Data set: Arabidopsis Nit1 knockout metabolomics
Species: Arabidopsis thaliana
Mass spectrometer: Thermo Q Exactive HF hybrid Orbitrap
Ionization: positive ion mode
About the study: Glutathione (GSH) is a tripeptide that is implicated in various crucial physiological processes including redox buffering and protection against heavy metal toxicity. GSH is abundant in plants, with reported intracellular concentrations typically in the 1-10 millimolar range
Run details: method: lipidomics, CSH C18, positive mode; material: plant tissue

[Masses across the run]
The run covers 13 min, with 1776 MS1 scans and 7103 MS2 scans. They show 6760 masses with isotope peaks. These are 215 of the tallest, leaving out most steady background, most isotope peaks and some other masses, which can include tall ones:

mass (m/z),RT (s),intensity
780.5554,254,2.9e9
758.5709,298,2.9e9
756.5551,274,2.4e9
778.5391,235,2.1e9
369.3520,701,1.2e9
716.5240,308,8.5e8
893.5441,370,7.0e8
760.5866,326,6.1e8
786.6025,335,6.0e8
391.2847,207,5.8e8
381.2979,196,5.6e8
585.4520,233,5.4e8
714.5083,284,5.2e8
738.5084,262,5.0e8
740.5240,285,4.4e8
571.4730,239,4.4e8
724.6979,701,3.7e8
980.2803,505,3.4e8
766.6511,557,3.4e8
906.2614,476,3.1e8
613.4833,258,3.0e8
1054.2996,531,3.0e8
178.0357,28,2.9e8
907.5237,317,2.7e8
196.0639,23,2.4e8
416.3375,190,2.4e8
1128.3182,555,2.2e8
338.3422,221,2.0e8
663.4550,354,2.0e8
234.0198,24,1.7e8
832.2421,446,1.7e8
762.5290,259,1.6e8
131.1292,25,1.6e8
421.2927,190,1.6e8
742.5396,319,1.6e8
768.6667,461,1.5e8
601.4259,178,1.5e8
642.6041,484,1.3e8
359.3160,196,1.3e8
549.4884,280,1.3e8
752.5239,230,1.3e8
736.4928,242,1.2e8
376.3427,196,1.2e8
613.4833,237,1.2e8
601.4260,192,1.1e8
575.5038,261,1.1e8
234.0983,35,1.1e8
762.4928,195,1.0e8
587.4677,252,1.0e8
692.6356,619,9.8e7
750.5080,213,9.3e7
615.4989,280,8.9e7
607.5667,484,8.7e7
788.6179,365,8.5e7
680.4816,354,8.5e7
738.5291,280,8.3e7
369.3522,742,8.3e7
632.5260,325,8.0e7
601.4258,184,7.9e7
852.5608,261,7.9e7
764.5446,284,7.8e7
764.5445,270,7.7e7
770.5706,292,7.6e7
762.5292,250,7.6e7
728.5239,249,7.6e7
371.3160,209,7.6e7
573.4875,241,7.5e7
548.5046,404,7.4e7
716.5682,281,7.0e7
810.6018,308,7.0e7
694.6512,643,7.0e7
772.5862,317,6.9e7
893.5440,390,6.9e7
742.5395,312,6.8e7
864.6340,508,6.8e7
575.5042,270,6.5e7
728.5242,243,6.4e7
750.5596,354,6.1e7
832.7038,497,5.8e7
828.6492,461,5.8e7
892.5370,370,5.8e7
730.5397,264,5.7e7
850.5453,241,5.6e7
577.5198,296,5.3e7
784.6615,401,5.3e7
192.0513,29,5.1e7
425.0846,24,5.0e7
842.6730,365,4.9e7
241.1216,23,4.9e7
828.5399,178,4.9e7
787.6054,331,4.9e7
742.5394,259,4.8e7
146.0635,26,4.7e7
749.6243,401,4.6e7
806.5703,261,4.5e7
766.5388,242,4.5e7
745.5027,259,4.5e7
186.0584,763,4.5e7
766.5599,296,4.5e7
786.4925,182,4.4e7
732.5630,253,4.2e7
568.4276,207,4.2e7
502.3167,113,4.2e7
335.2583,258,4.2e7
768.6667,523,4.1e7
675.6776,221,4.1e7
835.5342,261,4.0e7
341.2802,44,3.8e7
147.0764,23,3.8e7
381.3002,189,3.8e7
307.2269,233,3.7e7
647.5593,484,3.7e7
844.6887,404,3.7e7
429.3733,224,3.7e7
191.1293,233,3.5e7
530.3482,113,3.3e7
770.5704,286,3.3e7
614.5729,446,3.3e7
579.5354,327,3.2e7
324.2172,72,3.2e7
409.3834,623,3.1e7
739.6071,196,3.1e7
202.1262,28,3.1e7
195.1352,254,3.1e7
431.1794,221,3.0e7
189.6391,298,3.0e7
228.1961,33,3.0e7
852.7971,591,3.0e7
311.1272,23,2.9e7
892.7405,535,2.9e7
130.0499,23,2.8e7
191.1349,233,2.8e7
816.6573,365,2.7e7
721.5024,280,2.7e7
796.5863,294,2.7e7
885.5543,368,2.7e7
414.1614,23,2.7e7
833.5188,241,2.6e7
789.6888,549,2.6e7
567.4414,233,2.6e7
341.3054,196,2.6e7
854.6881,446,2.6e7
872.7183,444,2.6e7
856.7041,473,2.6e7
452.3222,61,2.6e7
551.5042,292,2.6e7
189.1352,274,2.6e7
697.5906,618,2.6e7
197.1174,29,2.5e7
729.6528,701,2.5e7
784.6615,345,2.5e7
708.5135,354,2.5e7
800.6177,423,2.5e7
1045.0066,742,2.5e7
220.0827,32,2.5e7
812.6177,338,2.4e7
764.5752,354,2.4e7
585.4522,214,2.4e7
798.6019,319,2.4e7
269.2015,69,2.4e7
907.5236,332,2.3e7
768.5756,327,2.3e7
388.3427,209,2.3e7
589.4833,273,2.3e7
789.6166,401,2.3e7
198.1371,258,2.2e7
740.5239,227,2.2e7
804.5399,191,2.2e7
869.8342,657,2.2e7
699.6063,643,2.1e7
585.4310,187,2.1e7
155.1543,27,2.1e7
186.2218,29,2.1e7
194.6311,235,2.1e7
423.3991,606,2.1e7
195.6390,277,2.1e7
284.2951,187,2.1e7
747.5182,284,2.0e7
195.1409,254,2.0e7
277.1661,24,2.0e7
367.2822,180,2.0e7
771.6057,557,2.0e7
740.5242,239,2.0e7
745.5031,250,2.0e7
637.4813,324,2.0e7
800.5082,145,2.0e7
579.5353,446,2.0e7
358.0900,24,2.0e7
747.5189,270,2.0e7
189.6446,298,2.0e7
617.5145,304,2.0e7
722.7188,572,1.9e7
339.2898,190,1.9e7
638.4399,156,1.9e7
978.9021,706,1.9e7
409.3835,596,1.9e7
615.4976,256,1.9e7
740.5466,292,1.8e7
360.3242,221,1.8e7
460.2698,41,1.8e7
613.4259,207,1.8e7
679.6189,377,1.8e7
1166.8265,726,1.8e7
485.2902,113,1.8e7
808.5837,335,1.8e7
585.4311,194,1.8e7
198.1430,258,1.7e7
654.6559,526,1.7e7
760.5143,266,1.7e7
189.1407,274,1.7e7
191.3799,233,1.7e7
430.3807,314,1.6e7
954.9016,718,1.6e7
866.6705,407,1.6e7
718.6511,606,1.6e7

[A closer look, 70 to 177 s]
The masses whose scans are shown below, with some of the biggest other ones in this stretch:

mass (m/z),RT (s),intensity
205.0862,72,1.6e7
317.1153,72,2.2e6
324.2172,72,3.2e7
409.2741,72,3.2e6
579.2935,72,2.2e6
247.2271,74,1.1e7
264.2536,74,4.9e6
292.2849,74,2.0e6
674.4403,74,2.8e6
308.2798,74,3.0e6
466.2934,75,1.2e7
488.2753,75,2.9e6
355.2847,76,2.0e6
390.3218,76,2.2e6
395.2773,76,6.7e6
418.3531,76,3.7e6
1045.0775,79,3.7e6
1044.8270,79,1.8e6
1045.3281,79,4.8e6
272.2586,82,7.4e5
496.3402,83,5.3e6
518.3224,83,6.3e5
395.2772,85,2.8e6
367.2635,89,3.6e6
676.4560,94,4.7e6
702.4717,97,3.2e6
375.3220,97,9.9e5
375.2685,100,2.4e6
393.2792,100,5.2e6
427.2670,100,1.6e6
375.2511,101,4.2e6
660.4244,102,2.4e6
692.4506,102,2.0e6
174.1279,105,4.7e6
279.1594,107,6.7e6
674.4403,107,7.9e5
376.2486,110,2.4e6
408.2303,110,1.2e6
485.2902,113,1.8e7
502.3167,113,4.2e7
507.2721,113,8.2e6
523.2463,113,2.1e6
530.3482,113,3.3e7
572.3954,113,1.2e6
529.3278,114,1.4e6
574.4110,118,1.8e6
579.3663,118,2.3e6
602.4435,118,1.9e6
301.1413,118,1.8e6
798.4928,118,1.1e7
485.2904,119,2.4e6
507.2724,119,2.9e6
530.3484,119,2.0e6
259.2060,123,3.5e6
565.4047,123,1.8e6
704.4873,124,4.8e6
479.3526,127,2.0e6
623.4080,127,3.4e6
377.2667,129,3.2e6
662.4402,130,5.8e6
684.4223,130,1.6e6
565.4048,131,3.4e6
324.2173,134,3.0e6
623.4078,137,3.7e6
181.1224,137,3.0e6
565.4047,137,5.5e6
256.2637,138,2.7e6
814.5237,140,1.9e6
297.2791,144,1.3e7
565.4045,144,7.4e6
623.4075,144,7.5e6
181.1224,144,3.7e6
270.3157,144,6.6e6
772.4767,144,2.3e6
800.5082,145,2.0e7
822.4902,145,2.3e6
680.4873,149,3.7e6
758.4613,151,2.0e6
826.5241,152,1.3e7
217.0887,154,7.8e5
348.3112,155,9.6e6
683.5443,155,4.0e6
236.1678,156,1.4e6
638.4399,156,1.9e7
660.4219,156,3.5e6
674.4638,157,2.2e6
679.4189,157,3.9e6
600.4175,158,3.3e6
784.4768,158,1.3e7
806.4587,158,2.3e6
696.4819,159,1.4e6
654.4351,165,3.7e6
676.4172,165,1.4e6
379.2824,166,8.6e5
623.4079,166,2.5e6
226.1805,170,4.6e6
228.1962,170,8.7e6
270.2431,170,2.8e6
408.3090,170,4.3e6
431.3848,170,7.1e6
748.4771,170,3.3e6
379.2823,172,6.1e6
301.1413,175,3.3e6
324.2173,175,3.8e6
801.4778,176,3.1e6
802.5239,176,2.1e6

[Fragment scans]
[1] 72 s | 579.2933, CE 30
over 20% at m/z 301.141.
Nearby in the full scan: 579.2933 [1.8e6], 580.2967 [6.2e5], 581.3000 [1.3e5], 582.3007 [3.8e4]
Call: Ion formula C32H44NaO8+; adduct and structure open. (p = 0.94)

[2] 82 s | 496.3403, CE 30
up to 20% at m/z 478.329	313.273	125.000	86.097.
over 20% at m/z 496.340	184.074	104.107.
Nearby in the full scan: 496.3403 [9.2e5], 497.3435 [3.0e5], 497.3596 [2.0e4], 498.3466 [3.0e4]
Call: Assigned ions: 184.074 C5H15NO4P+, 104.107 C5H14NO+. Level 3: LPC 16:0 | C24H50NO7P | [M+H]+.

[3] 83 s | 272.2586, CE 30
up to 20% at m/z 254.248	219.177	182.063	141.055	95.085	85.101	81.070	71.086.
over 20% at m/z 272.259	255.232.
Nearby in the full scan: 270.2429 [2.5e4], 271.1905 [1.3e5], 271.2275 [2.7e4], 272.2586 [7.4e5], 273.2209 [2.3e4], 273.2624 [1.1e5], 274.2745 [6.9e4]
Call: The precursor loses H3N (ammonia) to 255.232, H2O (water) to 254.248. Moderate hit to Myristoyl Ethanolamide, CCCCCCCCCCCCCC(=O)NCCO; C16H33NO2 as [M+H]+. The formula is firmer than the structure. The spectrum does not place double bonds or branches.

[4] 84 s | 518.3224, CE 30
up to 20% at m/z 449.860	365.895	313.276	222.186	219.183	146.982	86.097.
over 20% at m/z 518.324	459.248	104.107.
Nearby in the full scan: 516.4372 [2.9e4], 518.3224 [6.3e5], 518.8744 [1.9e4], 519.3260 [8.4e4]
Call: Comes out with scan 2, and the two masses fit one molecule, C24H50NO7P, as [M+H]+ there and [M+Na]+ here. Assigned ions: 459.248 C21H41NaO7P+, 146.982 C2H5NaO4P+, 104.107 C5H14NO+, 86.097 C5H12N+. C24H50NO7P, seen as [M+Na]+: LPC 16:0.

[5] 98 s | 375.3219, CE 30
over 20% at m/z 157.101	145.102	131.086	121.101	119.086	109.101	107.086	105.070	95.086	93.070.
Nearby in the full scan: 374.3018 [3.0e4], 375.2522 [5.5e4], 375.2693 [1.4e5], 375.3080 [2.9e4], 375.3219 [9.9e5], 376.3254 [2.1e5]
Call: Peaks explained: 109.101 C8H13+, 93.070 C7H9+. Level 4: C20H43N2O4+.

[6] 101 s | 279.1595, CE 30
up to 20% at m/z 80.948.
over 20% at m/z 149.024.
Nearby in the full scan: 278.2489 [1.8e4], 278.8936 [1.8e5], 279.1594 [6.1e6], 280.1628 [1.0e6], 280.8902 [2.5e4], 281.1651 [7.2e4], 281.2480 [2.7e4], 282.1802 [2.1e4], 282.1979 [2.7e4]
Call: [M+H]+ of C16H22O4; a weak lead is Dibutyl phthalate, CCCCOC(=O)c1ccccc1C(=O)OCCCC or something close to it. (p = 0.61). Class: Benzene and substituted derivatives.
Structure candidates for C16H22O4 [M+H]+, most likely first: Dibutyl phthalate, CCCCOC(=O)c1ccccc1C(=O)OCCCC, p=41%; Diisobutyl phthalate, CC(C)COC(=O)c1ccccc1C(=O)OCC(C)C, p=5%; Octyl hydrogen phthalate, CCCCCCCCOC(=O)c1ccccc1C(=O)O, p=5%; not listed, p=49%

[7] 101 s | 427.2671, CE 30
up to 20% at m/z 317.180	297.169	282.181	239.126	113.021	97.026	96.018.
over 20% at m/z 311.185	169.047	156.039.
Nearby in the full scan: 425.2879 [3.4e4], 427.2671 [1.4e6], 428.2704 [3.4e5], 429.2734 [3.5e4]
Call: Fragment formulas: 169.047 C6H10NaO4+, 97.026 C3H6NaO2+. Tentative composition C21H40NaO7+. (p = 0.55)

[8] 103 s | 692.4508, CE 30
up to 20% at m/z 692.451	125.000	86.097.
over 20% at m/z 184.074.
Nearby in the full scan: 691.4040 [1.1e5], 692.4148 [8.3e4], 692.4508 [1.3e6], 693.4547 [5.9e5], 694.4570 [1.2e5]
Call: Assigned ions: 184.074 C5H15NO4P+, 86.097 C5H12N+. Tentative composition C35H67NO10P+.

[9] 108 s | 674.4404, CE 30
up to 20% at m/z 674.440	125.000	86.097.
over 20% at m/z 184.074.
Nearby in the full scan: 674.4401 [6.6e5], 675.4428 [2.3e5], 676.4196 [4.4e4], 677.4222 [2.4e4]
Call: Tentative composition C35H65NO9P+. (p = 0.90) Class: Glycerophospholipids.

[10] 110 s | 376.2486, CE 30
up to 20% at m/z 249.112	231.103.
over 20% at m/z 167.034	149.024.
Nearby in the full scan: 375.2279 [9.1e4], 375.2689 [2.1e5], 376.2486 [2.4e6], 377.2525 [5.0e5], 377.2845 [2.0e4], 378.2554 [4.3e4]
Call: Peaks explained: 249.112 C14H17O4+, 167.034 C8H7O4+, 149.024 C8H5O3+. Ion formula C22H34NO4+; adduct and structure open. (p = 0.98) Class: Benzene and substituted derivatives.

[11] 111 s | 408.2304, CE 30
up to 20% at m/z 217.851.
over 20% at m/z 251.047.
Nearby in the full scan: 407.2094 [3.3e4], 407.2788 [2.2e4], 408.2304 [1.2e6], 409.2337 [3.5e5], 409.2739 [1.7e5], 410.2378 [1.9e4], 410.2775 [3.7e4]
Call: Likely Isodecyl diphenyl phosphate, CC(C)CCCCCCCOP(=O)(Oc1ccccc1)Oc1ccccc1 or a close isomer (C22H31O4P, [M+NH4]+). (p = 0.72).
Structure candidates for C22H31O4P [M+NH4]+, most likely first: Isodecyl diphenyl phosphate, CC(C)CCCCCCCOP(=O)(Oc1ccccc1)Oc1ccccc1, p=23%; not listed, p=77%

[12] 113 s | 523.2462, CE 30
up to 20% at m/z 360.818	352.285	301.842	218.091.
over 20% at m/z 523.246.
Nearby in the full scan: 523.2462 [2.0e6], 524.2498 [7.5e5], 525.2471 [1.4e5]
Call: Ion formula C29H40KO6+; adduct and structure open. This ion alone may not settle the call.

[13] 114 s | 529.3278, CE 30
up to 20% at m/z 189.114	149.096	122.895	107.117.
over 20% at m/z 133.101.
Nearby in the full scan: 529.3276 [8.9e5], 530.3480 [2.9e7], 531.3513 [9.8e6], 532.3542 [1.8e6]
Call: Low-mass fragments fit 149.096 C10H13O+, 133.101 C10H13+.

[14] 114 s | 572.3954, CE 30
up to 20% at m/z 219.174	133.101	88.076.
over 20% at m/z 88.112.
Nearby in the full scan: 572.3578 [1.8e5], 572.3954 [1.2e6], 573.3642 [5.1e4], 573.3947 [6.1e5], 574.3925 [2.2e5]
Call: Low-mass fragments fit 133.101 C10H13+, 88.112 C5H14N+, 88.076 C4H10NO+. Tentative formulas, best first: C34H54NO6+ 0.90.

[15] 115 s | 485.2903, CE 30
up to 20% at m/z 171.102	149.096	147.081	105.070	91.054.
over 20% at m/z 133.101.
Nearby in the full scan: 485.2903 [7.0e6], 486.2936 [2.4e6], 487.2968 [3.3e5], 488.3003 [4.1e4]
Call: Elutes with scan 12, and the two masses fit one molecule, C29H40O6, as [M+K]+ there and [M+H]+ here. Characteristic ions: 91.054 benzyl/tropylium. [M+H]+ of C29H40O6; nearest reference CCCc1ccc(C2OC(C(O)CO)C3OC(c4ccc(CCC)cc4)OC(CCC)C3O2)cc1, or a close isomer. Compound class: Benzenoids / Benzene and substituted derivatives.

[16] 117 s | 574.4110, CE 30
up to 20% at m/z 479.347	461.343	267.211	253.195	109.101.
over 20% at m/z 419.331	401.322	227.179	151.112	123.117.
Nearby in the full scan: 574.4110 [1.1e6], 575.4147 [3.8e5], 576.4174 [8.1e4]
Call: Fragment formulas: 227.179 C17H23+, 151.112 C10H15O+, 123.117 C9H15+. Likely formula C34H52O6 ([M+NH4]+, ion C34H56NO6+). (p = 0.89)

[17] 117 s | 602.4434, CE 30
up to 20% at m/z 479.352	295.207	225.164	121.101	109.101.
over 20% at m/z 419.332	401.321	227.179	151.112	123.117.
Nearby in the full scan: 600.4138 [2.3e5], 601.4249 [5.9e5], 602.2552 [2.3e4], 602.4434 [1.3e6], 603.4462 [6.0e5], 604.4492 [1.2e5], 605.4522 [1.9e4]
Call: Low-mass fragments fit 151.112 C10H15O+, 123.117 C9H15+, 121.101 C9H13+, 109.101 C8H13+.

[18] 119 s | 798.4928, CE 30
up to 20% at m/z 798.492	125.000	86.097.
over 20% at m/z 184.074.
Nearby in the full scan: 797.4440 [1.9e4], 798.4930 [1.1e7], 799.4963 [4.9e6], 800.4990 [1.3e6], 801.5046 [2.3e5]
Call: Tentative composition C42H73NO11P+. (p = 0.70) Class: Glycerophospholipids.

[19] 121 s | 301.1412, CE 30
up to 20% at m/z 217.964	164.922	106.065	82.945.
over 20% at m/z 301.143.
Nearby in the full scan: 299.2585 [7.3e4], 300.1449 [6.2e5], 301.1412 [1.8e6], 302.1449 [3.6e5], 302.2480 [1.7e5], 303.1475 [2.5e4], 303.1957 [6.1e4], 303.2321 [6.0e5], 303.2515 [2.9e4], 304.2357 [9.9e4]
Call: Ion formula C16H22NaO4+; adduct and structure open. A better scan would help confirm this.

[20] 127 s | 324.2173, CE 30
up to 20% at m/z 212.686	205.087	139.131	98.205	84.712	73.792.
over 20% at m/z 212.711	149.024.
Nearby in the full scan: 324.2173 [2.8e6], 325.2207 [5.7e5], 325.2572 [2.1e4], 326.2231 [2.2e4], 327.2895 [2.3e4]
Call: Tentative composition C18H30NO4+. (p = 0.88) Class: Benzene and substituted derivatives.

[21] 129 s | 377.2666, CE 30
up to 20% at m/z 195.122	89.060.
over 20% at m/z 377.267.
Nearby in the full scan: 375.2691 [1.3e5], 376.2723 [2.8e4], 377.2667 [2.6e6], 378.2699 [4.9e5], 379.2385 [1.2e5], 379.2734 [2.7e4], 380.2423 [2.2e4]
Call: Ion formula C21H38NaO4+; adduct and structure open. This ion alone may not settle the call.

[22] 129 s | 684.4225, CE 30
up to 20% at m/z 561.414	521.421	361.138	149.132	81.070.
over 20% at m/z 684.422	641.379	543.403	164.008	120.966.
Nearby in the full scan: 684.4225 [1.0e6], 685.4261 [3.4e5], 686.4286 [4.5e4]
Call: Losses from the precursor: C2H8NO4P to 543.403. Assigned product ions: 641.379 C32H59NaO9P+, 561.414 C32H58NaO6+, 521.421 C32H57O5+, 164.008 C2H8NNaO4P+. Tentative composition C34H64NNaO9P+.

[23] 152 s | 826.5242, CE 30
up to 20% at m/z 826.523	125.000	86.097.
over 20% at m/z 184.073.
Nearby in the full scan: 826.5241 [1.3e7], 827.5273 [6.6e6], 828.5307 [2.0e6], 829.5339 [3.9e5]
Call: Tentative composition C44H77NO11P+. This ion alone may not settle the call. (p = 0.70)

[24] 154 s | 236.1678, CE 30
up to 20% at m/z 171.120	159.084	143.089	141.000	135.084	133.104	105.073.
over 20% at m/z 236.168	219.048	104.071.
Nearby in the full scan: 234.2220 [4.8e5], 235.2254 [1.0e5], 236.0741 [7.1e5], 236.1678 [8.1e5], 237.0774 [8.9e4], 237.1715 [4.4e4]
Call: Tentative formulas, best first: C11H26NO2S+ 0.75. If C11H26NO2S+: assigned ions: 171.120 C10H19S+, 104.071 C4H10NO2+.

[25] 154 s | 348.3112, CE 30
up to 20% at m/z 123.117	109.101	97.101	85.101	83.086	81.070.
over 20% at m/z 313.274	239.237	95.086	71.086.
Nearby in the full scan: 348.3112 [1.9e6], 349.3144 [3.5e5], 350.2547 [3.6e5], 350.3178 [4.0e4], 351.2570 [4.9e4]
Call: Fragments: 313.274 C19H37O3+, 239.237 C16H31O+. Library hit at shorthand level: MG 16:0 | C19H38O4 | [M+NH4]+. The spectrum gives chain length, not branching or attachment site. Belongs to monoacylglycerol.

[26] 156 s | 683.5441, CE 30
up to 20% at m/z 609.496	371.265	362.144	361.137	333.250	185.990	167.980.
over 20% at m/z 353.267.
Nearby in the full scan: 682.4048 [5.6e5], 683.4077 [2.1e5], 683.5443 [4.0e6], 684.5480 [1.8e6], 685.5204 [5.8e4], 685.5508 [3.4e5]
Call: Appears at about the same time as scan 25, and the two masses fit one molecule, C19H38O4, as [M+NH4]+ there and [2M+Na]+ here. That would make the ion C38H76NaO8+.

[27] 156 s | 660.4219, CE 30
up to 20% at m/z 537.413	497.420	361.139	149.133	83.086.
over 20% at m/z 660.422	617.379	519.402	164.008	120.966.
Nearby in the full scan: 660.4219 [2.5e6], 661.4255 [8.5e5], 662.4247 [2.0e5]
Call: Losses from the precursor: C2H8NO4P to 519.402. Peaks explained: 617.379 C30H59NaO9P+, 537.413 C30H58NaO6+, 519.402 C30H56NaO5+, 497.420 C30H57O5+, 164.008 C2H8NNaO4P+, 149.133 C11H17+. Tentatively the lipid PE 27:0;O (C32H64NO9P, [M+Na]+). (p = 0.53)

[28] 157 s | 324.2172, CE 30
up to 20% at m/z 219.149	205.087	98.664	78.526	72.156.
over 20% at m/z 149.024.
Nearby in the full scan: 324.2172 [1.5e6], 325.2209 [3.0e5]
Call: Likely Dipentyl phthalate, CCCCCOC(=O)c1ccccc1C(=O)OCCCCC or a close isomer (C18H26O4, [M+NH4]+). (p = 0.83) Class: Benzene and substituted derivatives.

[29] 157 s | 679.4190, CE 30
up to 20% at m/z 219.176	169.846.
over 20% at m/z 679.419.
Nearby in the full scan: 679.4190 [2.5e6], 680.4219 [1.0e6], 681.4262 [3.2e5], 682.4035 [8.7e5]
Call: Tentative composition C39H60NaO8+. A better scan would help confirm this.

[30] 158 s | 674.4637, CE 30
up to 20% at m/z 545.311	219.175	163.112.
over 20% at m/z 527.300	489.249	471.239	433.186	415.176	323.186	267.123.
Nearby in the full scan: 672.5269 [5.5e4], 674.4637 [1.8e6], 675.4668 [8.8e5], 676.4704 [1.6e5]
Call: Assigned product ions: 433.186 C23H29O8+, 323.186 C18H27O5+, 267.123 C14H19O5+. Likely CC(C)(C)c1cc(CCC(=O)OCC(CO)(CO)COC(=O)CCc2cc(C(C)(C)C)c(O)c(C(C)(C)C)c2)cc(C(C)(C)C)c1O (C39H60O8, [M+NH4]+). (p = 0.77).
Structure candidates for C39H60O8 [M+NH4]+, most likely first: CC(C)(C)c1cc(CCC(=O)OCC(CO)(CO)COC(=O)CCc2cc(C(C)(C)C)c(O)c(C(C)(C)C)c2)cc(C(C)(C)C)c1O, p=77%; not listed, p=23%

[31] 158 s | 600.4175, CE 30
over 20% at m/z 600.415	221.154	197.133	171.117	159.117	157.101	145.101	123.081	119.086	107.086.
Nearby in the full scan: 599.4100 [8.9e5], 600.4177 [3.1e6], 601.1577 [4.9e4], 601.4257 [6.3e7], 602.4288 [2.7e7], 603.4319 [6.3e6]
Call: Low-mass fragments fit 171.117 C13H15+, 159.117 C12H15+, 157.101 C12H13+, 145.101 C11H13+, 119.086 C9H11+.

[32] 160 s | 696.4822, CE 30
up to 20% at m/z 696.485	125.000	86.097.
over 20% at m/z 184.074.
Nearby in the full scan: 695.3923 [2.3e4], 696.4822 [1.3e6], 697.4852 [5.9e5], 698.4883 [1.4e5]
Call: Fragment formulas: 184.074 C5H15NO4P+, 86.097 C5H12N+. Tentatively the lipid PC 27:0;O2 (C35H70NO10P, [M+H]+). (p = 0.79)

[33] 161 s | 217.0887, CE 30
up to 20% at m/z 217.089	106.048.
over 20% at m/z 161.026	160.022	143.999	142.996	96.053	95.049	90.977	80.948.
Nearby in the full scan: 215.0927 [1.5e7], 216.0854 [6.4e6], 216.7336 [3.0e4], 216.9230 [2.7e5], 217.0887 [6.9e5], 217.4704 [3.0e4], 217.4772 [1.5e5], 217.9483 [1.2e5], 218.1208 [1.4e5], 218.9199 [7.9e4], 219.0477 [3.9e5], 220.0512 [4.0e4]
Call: Losses from the precursor: C4H8 to 161.026. Low-mass fragments fit 95.049 C6H7O+.

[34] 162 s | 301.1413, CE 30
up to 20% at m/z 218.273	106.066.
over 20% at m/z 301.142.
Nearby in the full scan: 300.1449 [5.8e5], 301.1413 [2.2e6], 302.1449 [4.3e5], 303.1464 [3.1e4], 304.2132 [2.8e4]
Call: Ion formula C16H22NaO4+; adduct and structure open. This ion alone may not settle the call.

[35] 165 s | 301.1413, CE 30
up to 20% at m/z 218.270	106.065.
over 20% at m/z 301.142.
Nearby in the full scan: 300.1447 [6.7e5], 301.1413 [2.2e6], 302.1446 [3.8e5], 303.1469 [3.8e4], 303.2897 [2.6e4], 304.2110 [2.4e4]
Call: Ion formula C16H22NaO4+; adduct and structure open. This ion alone may not settle the call.

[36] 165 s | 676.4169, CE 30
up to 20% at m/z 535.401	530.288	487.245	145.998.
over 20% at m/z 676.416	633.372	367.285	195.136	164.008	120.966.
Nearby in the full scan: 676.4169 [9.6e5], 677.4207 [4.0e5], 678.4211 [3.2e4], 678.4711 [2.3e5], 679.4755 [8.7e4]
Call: Assigned product ions: 487.245 C22H41NaO8P+, 367.285 C22H39O4+, 195.136 C10H20NaO2+, 164.008 C2H8NNaO4P+. Tentatively the lipid PE 27:0;O2 (C32H64NO10P, [M+Na]+). (p = 0.76)

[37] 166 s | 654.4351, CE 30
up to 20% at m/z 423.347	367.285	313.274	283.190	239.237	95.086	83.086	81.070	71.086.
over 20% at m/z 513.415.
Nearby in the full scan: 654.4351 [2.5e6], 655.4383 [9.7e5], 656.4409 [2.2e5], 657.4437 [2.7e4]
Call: Elutes with scan 36, and the two masses fit one molecule, C32H64NO10P, as [M+Na]+ there and [M+H]+ here. The ion is then C32H65NO10P+.

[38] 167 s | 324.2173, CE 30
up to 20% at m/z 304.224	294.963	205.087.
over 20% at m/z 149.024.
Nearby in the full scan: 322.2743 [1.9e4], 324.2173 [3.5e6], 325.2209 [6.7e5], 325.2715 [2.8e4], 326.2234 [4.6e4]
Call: Likely formula C18H26O4 ([M+NH4]+, ion C18H30NO4+). (p = 0.96). Class: Benzene and substituted derivatives.
Structure candidates for C18H26O4 [M+NH4]+, most likely first: 1-O-butyl 2-O-hexyl benzene-1,2-dicarboxylate, CCCCCCOC(=O)c1ccccc1C(=O)OCCCC, p=13%; not listed, p=87%

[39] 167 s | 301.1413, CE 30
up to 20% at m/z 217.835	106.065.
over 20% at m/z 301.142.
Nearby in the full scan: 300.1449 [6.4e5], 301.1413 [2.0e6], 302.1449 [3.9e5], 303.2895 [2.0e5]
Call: Ion formula C16H22NaO4+; adduct and structure open. This ion alone may not settle the call.

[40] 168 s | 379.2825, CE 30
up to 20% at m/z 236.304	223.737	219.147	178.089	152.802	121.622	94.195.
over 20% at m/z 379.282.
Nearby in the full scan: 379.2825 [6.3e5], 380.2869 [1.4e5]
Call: Tentative composition C21H40NaO4+. This ion alone may not settle the call.

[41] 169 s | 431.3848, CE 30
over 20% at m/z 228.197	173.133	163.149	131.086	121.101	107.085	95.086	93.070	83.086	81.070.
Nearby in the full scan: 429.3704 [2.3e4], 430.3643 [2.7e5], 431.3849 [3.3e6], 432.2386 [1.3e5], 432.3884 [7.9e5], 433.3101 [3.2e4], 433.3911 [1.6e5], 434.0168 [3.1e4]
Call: Low-mass fragments fit 173.133 C13H17+, 131.086 C10H11+, 107.085 C8H11+, 95.086 C7H11+, 81.070 C6H9+.

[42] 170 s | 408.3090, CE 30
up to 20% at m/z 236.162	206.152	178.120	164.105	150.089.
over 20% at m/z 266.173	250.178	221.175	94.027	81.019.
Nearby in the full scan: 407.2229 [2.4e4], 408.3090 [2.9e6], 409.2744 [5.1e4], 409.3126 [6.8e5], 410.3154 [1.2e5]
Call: Tentative formulas, best first: C22H43NNaO4+ 0.09.

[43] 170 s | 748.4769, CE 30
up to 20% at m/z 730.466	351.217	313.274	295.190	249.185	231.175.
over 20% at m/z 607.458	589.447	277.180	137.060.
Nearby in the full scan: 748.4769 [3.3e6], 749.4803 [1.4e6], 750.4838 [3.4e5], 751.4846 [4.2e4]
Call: Losses from the precursor: C2H8NO4P to 607.458. Assigned product ions: 589.447 C36H61O6+, 277.180 C17H25O3+. Tentative composition C38H71NO11P+. (p = 0.52)

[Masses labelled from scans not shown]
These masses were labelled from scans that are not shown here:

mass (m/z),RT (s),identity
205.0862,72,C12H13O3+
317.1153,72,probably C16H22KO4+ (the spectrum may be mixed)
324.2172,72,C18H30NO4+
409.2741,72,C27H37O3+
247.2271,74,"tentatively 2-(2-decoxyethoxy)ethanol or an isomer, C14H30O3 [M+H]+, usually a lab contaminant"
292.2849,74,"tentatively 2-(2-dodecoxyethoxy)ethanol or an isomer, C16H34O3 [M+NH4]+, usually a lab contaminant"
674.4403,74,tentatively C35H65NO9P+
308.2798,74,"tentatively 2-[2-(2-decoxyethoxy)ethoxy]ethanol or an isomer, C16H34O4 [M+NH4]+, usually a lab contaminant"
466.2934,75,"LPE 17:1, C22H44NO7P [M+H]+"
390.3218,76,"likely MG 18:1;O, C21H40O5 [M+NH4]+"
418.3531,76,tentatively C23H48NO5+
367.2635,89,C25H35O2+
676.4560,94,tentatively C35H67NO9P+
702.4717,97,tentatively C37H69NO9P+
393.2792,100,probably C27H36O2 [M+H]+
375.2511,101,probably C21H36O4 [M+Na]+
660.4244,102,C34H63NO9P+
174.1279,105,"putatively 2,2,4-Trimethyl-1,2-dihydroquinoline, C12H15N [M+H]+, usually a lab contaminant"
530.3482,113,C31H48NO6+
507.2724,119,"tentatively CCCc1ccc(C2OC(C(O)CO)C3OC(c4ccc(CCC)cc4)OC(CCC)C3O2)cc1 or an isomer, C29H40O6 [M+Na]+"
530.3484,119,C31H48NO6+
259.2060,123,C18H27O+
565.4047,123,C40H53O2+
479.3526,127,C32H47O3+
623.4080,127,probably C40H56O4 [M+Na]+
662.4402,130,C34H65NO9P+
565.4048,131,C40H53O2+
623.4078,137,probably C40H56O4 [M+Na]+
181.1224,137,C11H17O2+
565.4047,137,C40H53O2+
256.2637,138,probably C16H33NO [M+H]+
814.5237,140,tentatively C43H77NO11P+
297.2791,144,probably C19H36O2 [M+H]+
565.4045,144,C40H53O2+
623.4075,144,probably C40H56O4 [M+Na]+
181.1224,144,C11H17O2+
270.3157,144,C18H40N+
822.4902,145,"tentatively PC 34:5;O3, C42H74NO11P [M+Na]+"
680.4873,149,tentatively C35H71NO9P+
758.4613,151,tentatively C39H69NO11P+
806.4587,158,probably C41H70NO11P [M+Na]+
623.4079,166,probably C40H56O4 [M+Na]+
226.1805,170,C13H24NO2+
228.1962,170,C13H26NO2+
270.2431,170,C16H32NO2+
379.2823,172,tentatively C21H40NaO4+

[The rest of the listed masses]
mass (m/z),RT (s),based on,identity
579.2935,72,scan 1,C32H44NaO8+
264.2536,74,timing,"probably [M+NH4]+ of the molecule that gives 247.2271 (tentatively 2-(2-decoxyethoxy)ethanol or an isomer), usually a lab contaminant"
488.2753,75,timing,probably [M+Na]+ of the molecule that gives 466.2934 (LPE 17:1)
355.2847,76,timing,probably [M+H-H2O]+ of the molecule that gives 390.3218 (likely MG 18:1;O)
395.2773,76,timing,probably [M+Na]+ of the molecule that gives 390.3218 (likely MG 18:1;O)
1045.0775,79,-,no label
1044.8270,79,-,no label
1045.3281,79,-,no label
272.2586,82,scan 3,"tentatively Myristoyl Ethanolamide or an isomer, C16H33NO2 [M+H]+"
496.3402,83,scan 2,"LPC 16:0, C24H50NO7P [M+H]+"
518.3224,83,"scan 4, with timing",probably [M+Na]+ of the molecule that gives 496.3402 (LPC 16:0)
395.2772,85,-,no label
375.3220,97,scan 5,C20H43N2O4+
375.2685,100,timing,probably [M+H-H2O]+ of the molecule that gives 393.2792 (C27H36O2)
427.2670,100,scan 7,tentatively C21H40NaO7+
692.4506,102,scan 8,tentatively C35H67NO10P+
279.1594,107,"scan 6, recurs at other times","tentatively Dibutyl phthalate or an isomer, C16H22O4 [M+H]+, usually a lab contaminant (perhaps background, or a peak's tail)"
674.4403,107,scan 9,tentatively C35H65NO9P+
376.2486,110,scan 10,C22H34NO4+
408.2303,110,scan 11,"likely Isodecyl diphenyl phosphate or an isomer, C22H31O4P [M+NH4]+, usually a lab contaminant"
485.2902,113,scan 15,"tentatively CCCc1ccc(C2OC(C(O)CO)C3OC(c4ccc(CCC)cc4)OC(CCC)C3O2)cc1 or an isomer, C29H40O6 [M+H]+"
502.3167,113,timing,probably [M+NH4]+ of the molecule that gives 485.2902 (C29H40O6)
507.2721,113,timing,probably [M+Na]+ of the molecule that gives 485.2902 (C29H40O6)
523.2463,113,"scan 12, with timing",probably [M+K]+ of the molecule that gives 485.2902 (C29H40O6)
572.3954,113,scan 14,no label
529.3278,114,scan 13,no label
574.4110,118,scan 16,probably C34H52O6 [M+NH4]+
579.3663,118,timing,probably [M+Na]+ of the molecule that gives 574.4110 (C34H52O6)
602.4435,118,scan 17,no label
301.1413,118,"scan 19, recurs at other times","probably C16H22NaO4+ (perhaps background, or a peak's tail)"
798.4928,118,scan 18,tentatively C42H73NO11P+
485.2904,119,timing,probably [M+H]+ of the molecule that gives 507.2724 (C29H40O6)
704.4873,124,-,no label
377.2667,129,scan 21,probably C21H38NaO4+
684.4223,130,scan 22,tentatively C34H64NNaO9P+
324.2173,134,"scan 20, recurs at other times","tentatively C18H30NO4+ (perhaps background, or a peak's tail)"
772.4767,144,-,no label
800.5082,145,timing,probably [M+H]+ of the molecule that gives 822.4902 (tentatively PC 34:5;O3)
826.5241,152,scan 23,tentatively C44H77NO11P+
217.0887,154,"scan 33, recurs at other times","no label (perhaps background, or a peak's tail)"
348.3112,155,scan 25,"putatively MG 16:0, C19H38O4 [M+NH4]+"
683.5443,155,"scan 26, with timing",probably [2M+Na]+ of the molecule that gives 348.3112 (putatively MG 16:0)
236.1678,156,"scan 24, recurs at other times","no label (perhaps background, or a peak's tail)"
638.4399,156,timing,probably [M+H]+ of the molecule that gives 660.4219 (tentatively PE 27:0;O)
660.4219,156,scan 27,"tentatively PE 27:0;O, C32H64NO9P [M+Na]+"
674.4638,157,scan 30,"likely CC(C)(C)c1cc(CCC(=O)OCC(CO)(CO)COC(=O)CCc2cc(C(C)(C)C)c(O)c(C(C)(C)C)c2)cc(C(C)(C)C)c1O, C39H60O8 [M+NH4]+, usually a lab contaminant"
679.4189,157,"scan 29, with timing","probably [M+Na]+ of the molecule that gives 674.4638 (C39H60O8), usually a lab contaminant"
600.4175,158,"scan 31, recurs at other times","no label (perhaps background, or a peak's tail)"
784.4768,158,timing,probably [M+H]+ of the molecule that gives 806.4587 (C41H70NO11P)
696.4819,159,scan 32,"tentatively PC 27:0;O2, C35H70NO10P [M+H]+"
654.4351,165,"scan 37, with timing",probably [M+H]+ of the molecule that gives 676.4172 (tentatively PE 27:0;O2)
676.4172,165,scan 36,"tentatively PE 27:0;O2, C32H64NO10P [M+Na]+"
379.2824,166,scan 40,tentatively C21H40NaO4+
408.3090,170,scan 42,no label
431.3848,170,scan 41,no label
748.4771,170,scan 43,tentatively C38H71NO11P+
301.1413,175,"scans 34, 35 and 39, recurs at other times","probably C16H22NaO4+ (perhaps background, or a peak's tail)"
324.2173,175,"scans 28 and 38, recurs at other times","likely Dipentyl phthalate or an isomer, C18H26O4 [M+NH4]+, usually a lab contaminant (perhaps background, or a peak's tail)"
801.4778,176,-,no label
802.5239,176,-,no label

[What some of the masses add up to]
- At 74 s, 2 masses probably come from one molecule, tentatively 2-(2-decoxyethoxy)ethanol or an isomer (C14H30O3), usually a lab contaminant: 247.2271 [M+H]+ and 264.2536 [M+NH4]+.
- At 75 s, 2 masses probably come from one molecule, LPE 17:1 (C22H44NO7P): 466.2934 [M+H]+ and 488.2753 [M+Na]+.
- At 76 s, 3 masses probably come from one molecule, likely MG 18:1;O (C21H40O5): 390.3218 [M+NH4]+, 395.2773 [M+Na]+ and 355.2847 [M+H-H2O]+.
- At 83 s, 2 masses probably come from one molecule, LPC 16:0 (C24H50NO7P): 496.3402 [M+H]+ and 518.3224 [M+Na]+.
- At 100 s, 2 masses probably come from one molecule, C27H36O2: 393.2792 [M+H]+ and 375.2685 [M+H-H2O]+.
- At 113 s, 4 masses probably come from one molecule, tentatively CCCc1ccc(C2OC(C(O)CO)C3OC(c4ccc(CCC)cc4)OC(CCC)C3O2)cc1 or an isomer (C29H40O6): 485.2902 [M+H]+, 507.2721 [M+Na]+, 502.3167 [M+NH4]+ and 523.2463 [M+K]+.
- At 118 s, 2 masses probably come from one molecule, C34H52O6: 574.4110 [M+NH4]+ and 579.3663 [M+Na]+.
- At 119 s, 2 masses probably come from one molecule, tentatively CCCc1ccc(C2OC(C(O)CO)C3OC(c4ccc(CCC)cc4)OC(CCC)C3O2)cc1 or an isomer (C29H40O6): 507.2724 [M+Na]+ and 485.2904 [M+H]+.
- At 145 s, 2 masses probably come from one molecule, tentatively PC 34:5;O3 (C42H74NO11P): 822.4902 [M+Na]+ and 800.5082 [M+H]+.
- At 155 s, 2 masses probably come from one molecule, putatively MG 16:0 (C19H38O4): 348.3112 [M+NH4]+ and 683.5443 [2M+Na]+.
- At 156 s, 2 masses probably come from one molecule, tentatively PE 27:0;O (C32H64NO9P): 660.4219 [M+Na]+ and 638.4399 [M+H]+.
- At 157 s, 2 masses probably come from one molecule, likely CC(C)(C)c1cc(CCC(=O)OCC(CO)(CO)COC(=O)CCc2cc(C(C)(C)C)c(O)c(C(C)(C)C)c2)cc(C(C)(C)C)c1O (C39H60O8), usually a lab contaminant: 674.4638 [M+NH4]+ and 679.4189 [M+Na]+.
- At 158 s, 2 masses probably come from one molecule, C41H70NO11P: 806.4587 [M+Na]+ and 784.4768 [M+H]+.
- At 165 s, 2 masses probably come from one molecule, tentatively PE 27:0;O2 (C32H64NO10P): 676.4172 [M+Na]+ and 654.4351 [M+H]+.